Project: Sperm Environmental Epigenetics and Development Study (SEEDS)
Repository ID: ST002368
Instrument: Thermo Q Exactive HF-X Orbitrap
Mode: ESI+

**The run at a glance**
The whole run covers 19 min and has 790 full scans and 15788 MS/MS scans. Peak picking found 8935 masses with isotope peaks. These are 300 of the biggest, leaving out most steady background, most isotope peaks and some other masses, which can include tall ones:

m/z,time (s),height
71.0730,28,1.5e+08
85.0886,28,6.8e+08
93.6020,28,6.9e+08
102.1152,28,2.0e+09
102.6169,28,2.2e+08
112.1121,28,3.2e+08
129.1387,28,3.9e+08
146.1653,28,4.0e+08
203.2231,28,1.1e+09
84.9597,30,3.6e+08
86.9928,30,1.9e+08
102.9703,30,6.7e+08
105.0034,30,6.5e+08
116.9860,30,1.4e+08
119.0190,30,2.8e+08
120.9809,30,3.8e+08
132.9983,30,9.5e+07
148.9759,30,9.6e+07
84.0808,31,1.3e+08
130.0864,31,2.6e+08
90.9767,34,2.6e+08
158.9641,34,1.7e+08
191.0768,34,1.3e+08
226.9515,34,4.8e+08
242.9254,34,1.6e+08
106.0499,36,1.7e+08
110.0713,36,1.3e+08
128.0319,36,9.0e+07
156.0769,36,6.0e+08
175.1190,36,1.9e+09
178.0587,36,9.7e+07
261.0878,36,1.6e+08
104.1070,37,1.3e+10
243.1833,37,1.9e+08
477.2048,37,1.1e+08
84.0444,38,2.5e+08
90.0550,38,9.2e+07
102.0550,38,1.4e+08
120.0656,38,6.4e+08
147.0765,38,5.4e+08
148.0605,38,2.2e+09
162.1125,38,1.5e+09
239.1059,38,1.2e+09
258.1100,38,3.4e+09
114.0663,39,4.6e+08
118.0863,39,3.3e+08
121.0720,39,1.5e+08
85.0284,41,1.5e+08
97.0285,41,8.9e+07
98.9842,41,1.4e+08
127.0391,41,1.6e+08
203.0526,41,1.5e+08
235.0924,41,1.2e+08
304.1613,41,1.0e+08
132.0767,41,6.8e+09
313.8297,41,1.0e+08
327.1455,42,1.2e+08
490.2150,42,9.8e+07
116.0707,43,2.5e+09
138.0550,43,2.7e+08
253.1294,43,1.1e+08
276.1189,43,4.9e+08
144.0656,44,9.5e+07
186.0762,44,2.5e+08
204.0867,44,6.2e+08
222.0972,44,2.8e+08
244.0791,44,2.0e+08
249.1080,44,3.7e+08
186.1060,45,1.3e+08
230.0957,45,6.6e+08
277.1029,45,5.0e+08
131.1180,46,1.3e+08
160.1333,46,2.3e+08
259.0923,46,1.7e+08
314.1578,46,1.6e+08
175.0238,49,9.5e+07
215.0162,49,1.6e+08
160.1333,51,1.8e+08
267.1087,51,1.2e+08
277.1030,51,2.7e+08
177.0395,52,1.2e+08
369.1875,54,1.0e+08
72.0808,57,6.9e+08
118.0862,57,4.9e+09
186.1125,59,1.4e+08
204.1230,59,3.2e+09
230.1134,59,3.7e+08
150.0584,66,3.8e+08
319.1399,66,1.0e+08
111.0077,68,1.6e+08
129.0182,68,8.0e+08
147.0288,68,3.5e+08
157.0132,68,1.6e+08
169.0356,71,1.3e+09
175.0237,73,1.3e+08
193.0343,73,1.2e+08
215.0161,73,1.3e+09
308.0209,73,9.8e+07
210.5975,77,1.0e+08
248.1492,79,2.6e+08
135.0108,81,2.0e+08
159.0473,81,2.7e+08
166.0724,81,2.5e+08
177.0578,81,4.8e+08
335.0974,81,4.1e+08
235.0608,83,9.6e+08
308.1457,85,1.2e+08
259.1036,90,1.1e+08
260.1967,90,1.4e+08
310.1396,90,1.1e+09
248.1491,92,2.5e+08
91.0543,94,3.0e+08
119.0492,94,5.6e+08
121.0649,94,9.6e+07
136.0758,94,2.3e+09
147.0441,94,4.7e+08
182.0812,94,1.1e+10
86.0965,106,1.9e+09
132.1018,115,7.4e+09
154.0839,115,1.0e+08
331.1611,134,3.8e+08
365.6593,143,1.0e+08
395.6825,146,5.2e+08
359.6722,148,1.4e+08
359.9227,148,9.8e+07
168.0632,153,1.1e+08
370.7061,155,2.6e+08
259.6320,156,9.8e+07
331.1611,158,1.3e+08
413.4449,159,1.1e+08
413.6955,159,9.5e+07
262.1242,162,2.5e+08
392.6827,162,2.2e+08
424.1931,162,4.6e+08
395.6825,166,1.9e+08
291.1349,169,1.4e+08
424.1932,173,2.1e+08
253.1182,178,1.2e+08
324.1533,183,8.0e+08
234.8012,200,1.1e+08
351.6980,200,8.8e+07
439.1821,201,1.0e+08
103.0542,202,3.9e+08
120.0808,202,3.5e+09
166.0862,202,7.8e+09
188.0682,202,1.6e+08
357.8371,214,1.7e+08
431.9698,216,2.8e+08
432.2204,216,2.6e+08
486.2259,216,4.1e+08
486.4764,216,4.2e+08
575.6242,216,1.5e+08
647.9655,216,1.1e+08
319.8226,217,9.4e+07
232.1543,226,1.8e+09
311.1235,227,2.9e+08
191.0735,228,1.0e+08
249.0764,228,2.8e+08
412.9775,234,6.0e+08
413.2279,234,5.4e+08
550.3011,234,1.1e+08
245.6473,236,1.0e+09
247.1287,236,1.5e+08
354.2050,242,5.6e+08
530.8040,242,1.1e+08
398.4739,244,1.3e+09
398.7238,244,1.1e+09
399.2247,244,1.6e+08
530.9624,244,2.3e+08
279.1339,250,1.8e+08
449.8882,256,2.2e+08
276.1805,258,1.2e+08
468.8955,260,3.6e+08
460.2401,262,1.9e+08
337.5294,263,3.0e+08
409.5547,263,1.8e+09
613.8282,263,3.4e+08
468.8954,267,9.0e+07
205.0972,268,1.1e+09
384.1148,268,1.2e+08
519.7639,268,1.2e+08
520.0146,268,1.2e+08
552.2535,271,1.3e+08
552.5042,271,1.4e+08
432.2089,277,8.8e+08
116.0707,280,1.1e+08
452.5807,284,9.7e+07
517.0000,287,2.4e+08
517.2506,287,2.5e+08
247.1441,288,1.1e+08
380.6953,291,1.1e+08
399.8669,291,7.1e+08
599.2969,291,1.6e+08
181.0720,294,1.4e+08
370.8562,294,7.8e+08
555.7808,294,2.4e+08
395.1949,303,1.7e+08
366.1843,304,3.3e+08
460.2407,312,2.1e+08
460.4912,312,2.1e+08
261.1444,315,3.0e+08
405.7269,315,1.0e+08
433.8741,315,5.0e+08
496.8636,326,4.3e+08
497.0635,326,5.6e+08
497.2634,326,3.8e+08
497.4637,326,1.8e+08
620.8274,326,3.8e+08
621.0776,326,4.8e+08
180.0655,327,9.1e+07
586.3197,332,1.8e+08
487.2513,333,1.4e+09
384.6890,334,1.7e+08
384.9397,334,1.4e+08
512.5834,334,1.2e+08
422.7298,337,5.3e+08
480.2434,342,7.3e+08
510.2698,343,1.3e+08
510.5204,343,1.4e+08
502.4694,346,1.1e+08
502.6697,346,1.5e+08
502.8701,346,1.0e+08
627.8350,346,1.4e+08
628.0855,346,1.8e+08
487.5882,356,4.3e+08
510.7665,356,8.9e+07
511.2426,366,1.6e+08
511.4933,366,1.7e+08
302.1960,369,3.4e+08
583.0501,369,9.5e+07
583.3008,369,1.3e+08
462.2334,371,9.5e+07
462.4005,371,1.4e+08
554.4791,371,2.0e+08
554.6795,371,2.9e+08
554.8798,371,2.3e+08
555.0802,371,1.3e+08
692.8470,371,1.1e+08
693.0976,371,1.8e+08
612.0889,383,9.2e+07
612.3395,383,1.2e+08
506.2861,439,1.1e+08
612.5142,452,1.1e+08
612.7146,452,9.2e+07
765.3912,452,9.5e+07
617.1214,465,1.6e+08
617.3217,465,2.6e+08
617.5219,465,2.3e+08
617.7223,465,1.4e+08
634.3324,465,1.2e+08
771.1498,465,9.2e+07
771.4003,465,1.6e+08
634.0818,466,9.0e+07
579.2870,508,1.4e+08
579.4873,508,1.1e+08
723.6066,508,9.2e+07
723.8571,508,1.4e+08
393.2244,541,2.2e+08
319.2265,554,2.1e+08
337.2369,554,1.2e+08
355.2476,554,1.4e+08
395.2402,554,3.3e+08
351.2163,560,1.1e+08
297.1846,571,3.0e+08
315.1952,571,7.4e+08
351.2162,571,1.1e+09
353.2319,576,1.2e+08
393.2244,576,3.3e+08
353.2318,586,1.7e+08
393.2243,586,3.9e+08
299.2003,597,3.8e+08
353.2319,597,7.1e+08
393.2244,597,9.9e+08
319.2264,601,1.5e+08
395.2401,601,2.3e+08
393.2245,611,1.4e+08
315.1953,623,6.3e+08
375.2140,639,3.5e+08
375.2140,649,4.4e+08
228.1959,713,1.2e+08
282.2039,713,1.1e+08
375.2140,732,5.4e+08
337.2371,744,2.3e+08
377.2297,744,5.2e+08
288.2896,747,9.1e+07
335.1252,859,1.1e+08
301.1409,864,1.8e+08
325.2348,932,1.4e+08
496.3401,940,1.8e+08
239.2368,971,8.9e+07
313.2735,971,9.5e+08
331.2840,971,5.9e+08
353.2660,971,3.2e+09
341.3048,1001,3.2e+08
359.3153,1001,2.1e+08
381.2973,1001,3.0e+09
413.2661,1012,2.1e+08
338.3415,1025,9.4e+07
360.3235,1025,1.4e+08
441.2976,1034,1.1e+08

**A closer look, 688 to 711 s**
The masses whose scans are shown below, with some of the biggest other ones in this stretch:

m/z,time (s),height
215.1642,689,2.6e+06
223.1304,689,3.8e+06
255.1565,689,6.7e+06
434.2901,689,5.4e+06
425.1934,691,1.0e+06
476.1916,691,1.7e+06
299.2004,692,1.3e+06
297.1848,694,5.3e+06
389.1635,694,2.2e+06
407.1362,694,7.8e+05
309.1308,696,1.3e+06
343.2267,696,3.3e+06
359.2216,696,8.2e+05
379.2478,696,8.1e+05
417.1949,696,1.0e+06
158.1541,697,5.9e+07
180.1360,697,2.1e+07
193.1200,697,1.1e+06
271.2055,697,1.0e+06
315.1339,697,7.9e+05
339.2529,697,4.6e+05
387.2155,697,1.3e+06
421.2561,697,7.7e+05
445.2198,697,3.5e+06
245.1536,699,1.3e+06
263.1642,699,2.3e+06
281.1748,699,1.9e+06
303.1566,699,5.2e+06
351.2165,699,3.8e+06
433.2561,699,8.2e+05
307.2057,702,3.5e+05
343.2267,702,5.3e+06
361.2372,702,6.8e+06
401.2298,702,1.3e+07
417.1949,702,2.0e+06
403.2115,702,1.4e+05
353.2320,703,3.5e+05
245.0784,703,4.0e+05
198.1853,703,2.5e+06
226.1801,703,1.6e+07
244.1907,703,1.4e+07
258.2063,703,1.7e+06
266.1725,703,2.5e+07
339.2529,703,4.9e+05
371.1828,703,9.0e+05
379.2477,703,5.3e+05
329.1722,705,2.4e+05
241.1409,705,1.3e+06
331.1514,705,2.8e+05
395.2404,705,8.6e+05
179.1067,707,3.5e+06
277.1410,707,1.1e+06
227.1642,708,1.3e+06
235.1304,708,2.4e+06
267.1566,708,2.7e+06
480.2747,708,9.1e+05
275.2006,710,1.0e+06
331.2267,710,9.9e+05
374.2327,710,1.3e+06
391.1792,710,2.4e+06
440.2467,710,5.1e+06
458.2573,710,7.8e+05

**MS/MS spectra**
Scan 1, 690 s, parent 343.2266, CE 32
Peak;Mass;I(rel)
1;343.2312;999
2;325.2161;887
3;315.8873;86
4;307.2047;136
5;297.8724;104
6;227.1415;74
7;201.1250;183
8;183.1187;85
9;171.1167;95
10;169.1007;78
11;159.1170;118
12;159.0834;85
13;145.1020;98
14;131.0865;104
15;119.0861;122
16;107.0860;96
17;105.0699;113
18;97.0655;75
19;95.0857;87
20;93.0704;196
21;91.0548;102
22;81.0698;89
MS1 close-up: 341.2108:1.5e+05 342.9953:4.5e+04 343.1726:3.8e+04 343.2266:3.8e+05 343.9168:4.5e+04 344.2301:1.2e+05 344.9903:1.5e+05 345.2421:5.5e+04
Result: Candidate ion formulas, none certain: C22H31O3+ 0.96. Mass differences fit H2O to 325.2161, 2 H2O to 307.2047. By mass alone: 159.1170 C12H15+, 119.0861 C9H11+, 105.0699 C8H9+, 93.0704 C7H9+, 91.0548 C7H7+.

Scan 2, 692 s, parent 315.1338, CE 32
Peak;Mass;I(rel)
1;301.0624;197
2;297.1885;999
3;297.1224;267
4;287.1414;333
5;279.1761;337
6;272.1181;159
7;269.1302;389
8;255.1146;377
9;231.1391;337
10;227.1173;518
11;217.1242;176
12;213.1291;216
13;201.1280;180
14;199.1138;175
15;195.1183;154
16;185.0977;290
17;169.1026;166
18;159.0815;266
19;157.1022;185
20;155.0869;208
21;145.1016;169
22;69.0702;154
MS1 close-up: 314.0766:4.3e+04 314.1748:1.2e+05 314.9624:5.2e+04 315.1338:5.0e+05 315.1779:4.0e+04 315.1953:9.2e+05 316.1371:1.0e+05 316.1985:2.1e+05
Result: Best ion formula, uncertain: C17H19N2O4+. A better scan would help confirm this. The spectrum may be mixed.

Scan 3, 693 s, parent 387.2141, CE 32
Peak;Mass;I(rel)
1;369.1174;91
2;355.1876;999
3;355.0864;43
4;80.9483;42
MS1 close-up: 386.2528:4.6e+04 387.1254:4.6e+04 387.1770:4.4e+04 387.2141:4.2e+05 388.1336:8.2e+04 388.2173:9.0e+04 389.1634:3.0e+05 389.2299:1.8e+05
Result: The ion is C21H32NaO5+. A better scan would help confirm this. Confidence 0.90.

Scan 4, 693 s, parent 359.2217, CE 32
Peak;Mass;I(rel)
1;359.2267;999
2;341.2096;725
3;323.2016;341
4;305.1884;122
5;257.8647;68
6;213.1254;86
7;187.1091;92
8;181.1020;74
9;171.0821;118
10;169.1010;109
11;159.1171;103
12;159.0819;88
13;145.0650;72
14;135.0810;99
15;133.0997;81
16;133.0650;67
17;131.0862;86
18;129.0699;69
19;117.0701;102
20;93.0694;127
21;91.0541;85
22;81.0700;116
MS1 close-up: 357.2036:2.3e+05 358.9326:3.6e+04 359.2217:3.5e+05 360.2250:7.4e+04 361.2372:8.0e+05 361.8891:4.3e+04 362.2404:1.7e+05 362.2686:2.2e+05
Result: Mass differences fit 2 H2O to 323.2016. By mass alone: 169.1010 C13H13+, 159.1171 C12H15+, 117.0701 C9H9+, 93.0694 C7H9+, 81.0700 C6H9+.

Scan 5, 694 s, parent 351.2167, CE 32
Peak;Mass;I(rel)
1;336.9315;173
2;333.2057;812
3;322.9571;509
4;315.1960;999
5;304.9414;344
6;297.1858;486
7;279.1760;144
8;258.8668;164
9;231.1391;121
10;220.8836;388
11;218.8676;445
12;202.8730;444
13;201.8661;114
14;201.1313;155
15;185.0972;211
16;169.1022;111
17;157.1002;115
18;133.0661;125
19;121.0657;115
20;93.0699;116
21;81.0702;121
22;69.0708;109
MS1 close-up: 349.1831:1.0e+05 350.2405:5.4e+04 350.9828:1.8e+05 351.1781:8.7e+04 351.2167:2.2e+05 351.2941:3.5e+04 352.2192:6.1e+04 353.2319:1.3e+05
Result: Mass differences fit H2O to 333.2057, 2 H2O to 315.1960, 3 H2O to 297.1858. By mass alone: 93.0699 C7H9+, 81.0702 C6H9+. The spectrum may be mixed.

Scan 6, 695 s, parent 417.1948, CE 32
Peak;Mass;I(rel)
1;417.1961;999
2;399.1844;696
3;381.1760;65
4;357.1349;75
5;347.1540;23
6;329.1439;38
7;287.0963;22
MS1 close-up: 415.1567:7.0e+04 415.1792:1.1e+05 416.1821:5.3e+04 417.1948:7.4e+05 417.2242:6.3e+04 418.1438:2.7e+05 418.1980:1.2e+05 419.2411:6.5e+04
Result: Candidate ion formulas, none certain: C20H35O5P2+ 0.22. Mass differences fit H2O to 399.1844.

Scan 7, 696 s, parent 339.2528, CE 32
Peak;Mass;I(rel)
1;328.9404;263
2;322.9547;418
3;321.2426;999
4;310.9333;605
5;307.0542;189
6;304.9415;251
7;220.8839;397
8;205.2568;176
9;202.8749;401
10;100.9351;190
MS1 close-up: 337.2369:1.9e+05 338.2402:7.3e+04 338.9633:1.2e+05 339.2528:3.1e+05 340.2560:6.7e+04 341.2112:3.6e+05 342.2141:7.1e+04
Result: Best ion formula, uncertain: C20H35O4+. Some main peaks are unassigned, so the spectrum may be mixed.

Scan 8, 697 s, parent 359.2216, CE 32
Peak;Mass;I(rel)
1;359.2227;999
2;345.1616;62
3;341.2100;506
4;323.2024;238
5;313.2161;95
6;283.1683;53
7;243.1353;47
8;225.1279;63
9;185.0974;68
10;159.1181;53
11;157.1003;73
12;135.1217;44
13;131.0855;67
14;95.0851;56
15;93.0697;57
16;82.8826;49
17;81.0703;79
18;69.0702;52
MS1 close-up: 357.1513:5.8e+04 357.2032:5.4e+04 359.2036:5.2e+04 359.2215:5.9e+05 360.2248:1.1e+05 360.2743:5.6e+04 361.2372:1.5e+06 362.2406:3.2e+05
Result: Assigned product ions: 313.2161 C21H29O2+, 81.0703 C6H9+. Ion C22H31O4+, likely [M+H]+ of C22H30O4; structure open.

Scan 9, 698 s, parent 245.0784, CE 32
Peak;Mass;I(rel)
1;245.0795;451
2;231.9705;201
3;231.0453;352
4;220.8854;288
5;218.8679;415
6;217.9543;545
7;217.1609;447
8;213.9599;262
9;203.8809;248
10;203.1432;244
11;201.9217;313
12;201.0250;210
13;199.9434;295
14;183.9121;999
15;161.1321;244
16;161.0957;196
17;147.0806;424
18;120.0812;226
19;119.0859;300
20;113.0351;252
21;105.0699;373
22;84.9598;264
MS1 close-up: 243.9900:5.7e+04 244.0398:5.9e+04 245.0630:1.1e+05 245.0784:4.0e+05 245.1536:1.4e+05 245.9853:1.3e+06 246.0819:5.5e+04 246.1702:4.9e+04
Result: By mass alone: 119.0859 C9H11+, 113.0351 C4H5N2O2+, 105.0699 C8H9+.

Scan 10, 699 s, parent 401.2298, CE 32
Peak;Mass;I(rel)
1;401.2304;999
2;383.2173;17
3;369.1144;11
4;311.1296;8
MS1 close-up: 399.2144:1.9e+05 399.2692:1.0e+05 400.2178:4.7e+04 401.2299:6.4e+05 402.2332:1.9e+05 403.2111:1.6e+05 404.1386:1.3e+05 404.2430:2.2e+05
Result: Best ion formula, uncertain: C22H34NaO5+. A better scan would help confirm this.

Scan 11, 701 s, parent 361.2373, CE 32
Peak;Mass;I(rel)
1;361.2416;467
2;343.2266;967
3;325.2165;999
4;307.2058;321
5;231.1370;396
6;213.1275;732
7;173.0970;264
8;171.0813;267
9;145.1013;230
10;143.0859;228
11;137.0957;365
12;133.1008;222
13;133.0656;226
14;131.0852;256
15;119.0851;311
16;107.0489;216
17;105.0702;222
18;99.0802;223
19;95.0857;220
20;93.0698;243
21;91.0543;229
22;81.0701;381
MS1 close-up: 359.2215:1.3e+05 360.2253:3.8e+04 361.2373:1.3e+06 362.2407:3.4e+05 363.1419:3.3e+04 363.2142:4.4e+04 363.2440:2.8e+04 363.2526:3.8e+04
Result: The ion is C22H33O4+. Confidence 1.00.

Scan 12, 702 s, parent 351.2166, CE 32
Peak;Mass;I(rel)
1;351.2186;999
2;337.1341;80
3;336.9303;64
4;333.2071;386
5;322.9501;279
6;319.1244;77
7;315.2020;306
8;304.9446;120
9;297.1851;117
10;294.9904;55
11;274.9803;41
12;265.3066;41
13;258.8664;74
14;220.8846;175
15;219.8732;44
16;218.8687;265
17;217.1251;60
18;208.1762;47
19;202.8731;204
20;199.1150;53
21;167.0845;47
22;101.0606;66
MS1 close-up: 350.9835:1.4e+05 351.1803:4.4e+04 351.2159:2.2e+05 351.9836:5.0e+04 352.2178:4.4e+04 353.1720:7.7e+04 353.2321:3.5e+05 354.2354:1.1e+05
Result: Best ion formula, uncertain: C20H31O5+.

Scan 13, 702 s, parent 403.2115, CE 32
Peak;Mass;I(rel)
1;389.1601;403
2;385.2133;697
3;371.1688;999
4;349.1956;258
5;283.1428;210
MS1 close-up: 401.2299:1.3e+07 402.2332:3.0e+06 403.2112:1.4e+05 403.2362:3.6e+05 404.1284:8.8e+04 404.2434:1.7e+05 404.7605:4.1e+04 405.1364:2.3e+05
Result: Best ion formula, uncertain: C23H31O6+. A better scan would help confirm this. The spectrum may be mixed.

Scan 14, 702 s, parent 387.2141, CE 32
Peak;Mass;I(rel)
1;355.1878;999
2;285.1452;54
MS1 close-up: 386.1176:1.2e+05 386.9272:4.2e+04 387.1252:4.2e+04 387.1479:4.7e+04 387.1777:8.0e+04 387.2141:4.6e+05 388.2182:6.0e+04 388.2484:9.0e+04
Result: The ion is C21H32NaO5+. A better scan would help confirm this. Confidence 0.90.

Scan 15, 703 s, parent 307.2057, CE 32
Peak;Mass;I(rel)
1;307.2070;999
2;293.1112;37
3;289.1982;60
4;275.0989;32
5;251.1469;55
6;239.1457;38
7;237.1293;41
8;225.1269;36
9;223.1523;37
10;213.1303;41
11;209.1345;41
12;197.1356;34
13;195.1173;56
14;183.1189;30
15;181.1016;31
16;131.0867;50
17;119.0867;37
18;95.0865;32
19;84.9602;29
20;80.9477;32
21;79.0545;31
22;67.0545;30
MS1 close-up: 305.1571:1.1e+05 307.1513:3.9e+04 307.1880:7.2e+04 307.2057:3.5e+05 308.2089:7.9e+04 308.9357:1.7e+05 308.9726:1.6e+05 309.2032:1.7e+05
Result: Comes out with scan 11, whose fragments include this mass, so it may be a piece formed before the scan. From this scan alone: The ion is C22H27O+. A better scan would help confirm this.

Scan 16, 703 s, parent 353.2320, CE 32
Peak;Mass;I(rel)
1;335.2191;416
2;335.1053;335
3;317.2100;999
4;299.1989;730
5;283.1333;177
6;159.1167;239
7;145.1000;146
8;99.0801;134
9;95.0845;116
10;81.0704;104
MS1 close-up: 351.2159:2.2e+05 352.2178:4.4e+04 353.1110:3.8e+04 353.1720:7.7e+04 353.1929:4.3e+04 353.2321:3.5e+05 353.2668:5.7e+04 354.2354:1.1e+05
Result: The ion is C20H33O5+. A better scan would help confirm this.

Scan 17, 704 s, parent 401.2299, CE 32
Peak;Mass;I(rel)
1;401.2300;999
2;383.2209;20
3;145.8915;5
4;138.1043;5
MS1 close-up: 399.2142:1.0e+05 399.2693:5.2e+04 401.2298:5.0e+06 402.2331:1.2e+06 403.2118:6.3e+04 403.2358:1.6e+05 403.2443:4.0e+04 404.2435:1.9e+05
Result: Best ion formula, uncertain: C22H34NaO5+. Confidence 0.86.

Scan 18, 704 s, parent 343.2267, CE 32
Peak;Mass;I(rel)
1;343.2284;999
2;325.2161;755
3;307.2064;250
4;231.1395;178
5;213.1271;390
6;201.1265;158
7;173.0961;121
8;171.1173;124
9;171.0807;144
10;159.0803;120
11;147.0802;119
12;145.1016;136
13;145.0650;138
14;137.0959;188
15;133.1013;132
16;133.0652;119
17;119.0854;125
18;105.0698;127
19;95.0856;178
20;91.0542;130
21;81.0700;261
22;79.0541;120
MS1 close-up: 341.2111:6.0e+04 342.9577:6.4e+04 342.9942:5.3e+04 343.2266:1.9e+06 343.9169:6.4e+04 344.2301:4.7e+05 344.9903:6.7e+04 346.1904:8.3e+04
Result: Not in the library, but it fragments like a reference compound (CCCCC=CC=CC1=C(C=CCCCCC(=O)O)CCC1=O) offset by +26.0157 = +C2H2. Ion C22H31O3+, neutral C22H30O3. Treat the relationship as a lead only.

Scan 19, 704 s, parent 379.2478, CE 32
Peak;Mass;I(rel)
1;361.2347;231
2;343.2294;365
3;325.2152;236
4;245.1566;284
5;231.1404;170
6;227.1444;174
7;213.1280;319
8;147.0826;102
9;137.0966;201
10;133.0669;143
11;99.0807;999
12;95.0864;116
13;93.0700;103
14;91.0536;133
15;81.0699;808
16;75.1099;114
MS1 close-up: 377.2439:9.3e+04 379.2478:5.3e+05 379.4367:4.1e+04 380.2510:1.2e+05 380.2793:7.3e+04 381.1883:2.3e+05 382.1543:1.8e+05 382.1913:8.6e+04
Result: Best ion formula, uncertain: C22H35O5+. A better scan would help confirm this. Confidence 0.81.

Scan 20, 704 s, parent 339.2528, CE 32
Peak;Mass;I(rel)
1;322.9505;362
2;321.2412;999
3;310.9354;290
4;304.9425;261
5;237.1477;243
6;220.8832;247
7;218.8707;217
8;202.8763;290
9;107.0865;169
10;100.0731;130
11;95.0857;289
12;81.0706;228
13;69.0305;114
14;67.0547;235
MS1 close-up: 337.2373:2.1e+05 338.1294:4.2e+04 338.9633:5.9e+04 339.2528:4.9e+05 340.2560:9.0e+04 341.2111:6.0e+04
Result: The ion is C20H35O4+. A better scan would help confirm this.

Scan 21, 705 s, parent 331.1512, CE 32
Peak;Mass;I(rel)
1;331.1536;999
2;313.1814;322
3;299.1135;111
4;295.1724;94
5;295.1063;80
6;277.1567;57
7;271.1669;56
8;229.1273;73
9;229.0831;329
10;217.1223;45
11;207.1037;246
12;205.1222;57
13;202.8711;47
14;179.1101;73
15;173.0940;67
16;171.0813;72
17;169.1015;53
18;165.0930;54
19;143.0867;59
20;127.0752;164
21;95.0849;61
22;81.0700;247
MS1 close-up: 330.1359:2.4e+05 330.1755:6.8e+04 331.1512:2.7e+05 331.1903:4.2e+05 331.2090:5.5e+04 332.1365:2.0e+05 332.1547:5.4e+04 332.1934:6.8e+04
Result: The ion is C17H24NaO5+. This ion alone may not settle the call. The spectrum may be mixed.

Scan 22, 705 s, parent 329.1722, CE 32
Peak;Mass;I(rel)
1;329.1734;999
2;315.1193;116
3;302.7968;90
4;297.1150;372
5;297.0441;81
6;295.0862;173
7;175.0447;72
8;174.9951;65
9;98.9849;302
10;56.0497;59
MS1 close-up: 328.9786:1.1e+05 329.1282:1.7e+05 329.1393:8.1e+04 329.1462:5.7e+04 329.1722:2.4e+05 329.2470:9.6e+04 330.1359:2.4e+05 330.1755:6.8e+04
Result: Best ion formula, uncertain: C18H26NaO4+. A better scan would help confirm this. The spectrum may be mixed.

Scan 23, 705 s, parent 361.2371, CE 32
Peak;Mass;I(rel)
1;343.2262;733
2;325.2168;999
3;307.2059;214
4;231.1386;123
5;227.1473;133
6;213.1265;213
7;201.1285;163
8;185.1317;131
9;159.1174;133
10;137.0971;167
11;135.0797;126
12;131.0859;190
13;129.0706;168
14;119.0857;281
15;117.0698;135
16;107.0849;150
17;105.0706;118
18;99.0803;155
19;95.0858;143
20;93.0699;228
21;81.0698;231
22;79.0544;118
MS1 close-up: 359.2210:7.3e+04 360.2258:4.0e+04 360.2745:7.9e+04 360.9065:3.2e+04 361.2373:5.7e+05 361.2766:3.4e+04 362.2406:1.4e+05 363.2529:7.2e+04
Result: The ion is C22H33O4+. Confidence 1.00.

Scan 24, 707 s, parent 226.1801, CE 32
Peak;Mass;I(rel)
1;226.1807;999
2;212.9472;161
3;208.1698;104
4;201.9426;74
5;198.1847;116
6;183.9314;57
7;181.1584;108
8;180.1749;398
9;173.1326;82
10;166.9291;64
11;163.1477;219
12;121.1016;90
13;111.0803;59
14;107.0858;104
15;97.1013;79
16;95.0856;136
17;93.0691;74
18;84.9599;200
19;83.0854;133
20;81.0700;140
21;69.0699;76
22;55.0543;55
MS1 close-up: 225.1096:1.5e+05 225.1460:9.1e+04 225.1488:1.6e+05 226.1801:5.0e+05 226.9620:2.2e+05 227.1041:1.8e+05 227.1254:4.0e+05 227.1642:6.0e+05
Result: The ion is C13H24NO2+. May be an in-source fragment. Confidence 0.99.

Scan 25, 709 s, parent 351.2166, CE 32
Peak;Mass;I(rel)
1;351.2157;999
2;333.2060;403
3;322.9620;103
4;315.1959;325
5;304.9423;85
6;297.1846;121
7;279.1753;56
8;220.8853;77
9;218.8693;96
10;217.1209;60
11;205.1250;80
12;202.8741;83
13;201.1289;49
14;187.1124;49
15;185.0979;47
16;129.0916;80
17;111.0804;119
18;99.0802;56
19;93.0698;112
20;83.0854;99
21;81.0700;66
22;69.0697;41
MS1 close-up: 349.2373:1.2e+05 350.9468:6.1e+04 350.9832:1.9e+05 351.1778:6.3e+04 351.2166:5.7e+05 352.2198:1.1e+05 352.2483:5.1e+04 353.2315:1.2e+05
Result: The ion is C20H31O5+. Confidence 1.00.

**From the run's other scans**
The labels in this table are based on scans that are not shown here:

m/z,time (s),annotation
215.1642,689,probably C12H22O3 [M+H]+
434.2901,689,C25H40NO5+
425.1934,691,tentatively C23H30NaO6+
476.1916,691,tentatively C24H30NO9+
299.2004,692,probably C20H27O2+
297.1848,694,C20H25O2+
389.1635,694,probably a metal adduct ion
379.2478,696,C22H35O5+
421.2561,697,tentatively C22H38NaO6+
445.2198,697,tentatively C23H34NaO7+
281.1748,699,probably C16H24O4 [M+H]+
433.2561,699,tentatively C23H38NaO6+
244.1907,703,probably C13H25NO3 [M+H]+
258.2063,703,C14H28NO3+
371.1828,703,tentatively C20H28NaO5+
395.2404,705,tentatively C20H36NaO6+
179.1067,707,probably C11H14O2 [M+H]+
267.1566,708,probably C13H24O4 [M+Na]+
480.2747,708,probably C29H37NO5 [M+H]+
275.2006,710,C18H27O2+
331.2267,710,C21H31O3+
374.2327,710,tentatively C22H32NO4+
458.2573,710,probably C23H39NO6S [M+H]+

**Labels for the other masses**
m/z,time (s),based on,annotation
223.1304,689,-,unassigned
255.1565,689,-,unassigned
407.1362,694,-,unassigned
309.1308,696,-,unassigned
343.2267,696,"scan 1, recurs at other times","unassigned (perhaps background, or a peak's tail)"
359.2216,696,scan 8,probably C22H30O4 [M+H]+
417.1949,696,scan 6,unassigned
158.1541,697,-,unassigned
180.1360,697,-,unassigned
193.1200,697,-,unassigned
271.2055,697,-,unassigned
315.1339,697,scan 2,tentatively C17H19N2O4+ (the spectrum may be mixed)
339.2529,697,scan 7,tentatively C20H35O4+ (the spectrum may be mixed)
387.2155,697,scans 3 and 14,probably C21H32NaO5+
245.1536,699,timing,probably [M+H-2H2O]+ of the molecule that gives 281.1748 (C16H24O4)
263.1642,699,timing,probably [M+H-H2O]+ of the molecule that gives 281.1748 (C16H24O4)
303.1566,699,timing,probably [M+Na]+ of the molecule that gives 281.1748 (C16H24O4)
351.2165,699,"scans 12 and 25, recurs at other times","tentatively C20H31O5+ (perhaps background, or a peak's tail)"
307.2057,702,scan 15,probably C22H27O+
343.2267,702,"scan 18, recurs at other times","C22H31O3+ (perhaps background, or a peak's tail)"
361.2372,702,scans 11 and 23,C22H33O4+
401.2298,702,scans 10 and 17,tentatively C22H34NaO5+
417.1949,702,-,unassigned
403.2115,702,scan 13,tentatively C23H31O6+ (the spectrum may be mixed)
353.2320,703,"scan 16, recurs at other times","probably C20H33O5+ (perhaps background, or a peak's tail)"
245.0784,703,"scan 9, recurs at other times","unassigned (perhaps background, or a peak's tail)"
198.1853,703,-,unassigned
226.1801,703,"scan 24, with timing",probably [M+H-H2O]+ of the molecule that gives 244.1907 (C13H25NO3)
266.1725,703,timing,probably [M+Na]+ of the molecule that gives 244.1907 (C13H25NO3)
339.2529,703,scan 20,probably C20H35O4+
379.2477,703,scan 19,tentatively C22H35O5+
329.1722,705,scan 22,tentatively C18H26NaO4+ (the spectrum may be mixed)
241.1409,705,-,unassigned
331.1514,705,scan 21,probably C17H24NaO5+ (the spectrum may be mixed)
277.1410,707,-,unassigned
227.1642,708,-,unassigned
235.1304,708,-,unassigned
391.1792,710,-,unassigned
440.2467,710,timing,probably [M+H-H2O]+ of the molecule that gives 458.2573 (C23H39NO6S)

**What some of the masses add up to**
- At 699 s, 4 masses probably come from one molecule, C16H24O4: 281.1748 [M+H]+, 303.1566 [M+Na]+, 263.1642 [M+H-H2O]+ and 245.1536 [M+H-2H2O]+.
- At 703 s, 3 masses probably come from one molecule, C13H25NO3: 244.1907 [M+H]+, 266.1725 [M+Na]+ and 226.1801 [M+H-H2O]+.
- At 710 s, 2 masses probably come from one molecule, C23H39NO6S: 458.2573 [M+H]+ and 440.2467 [M+H-H2O]+.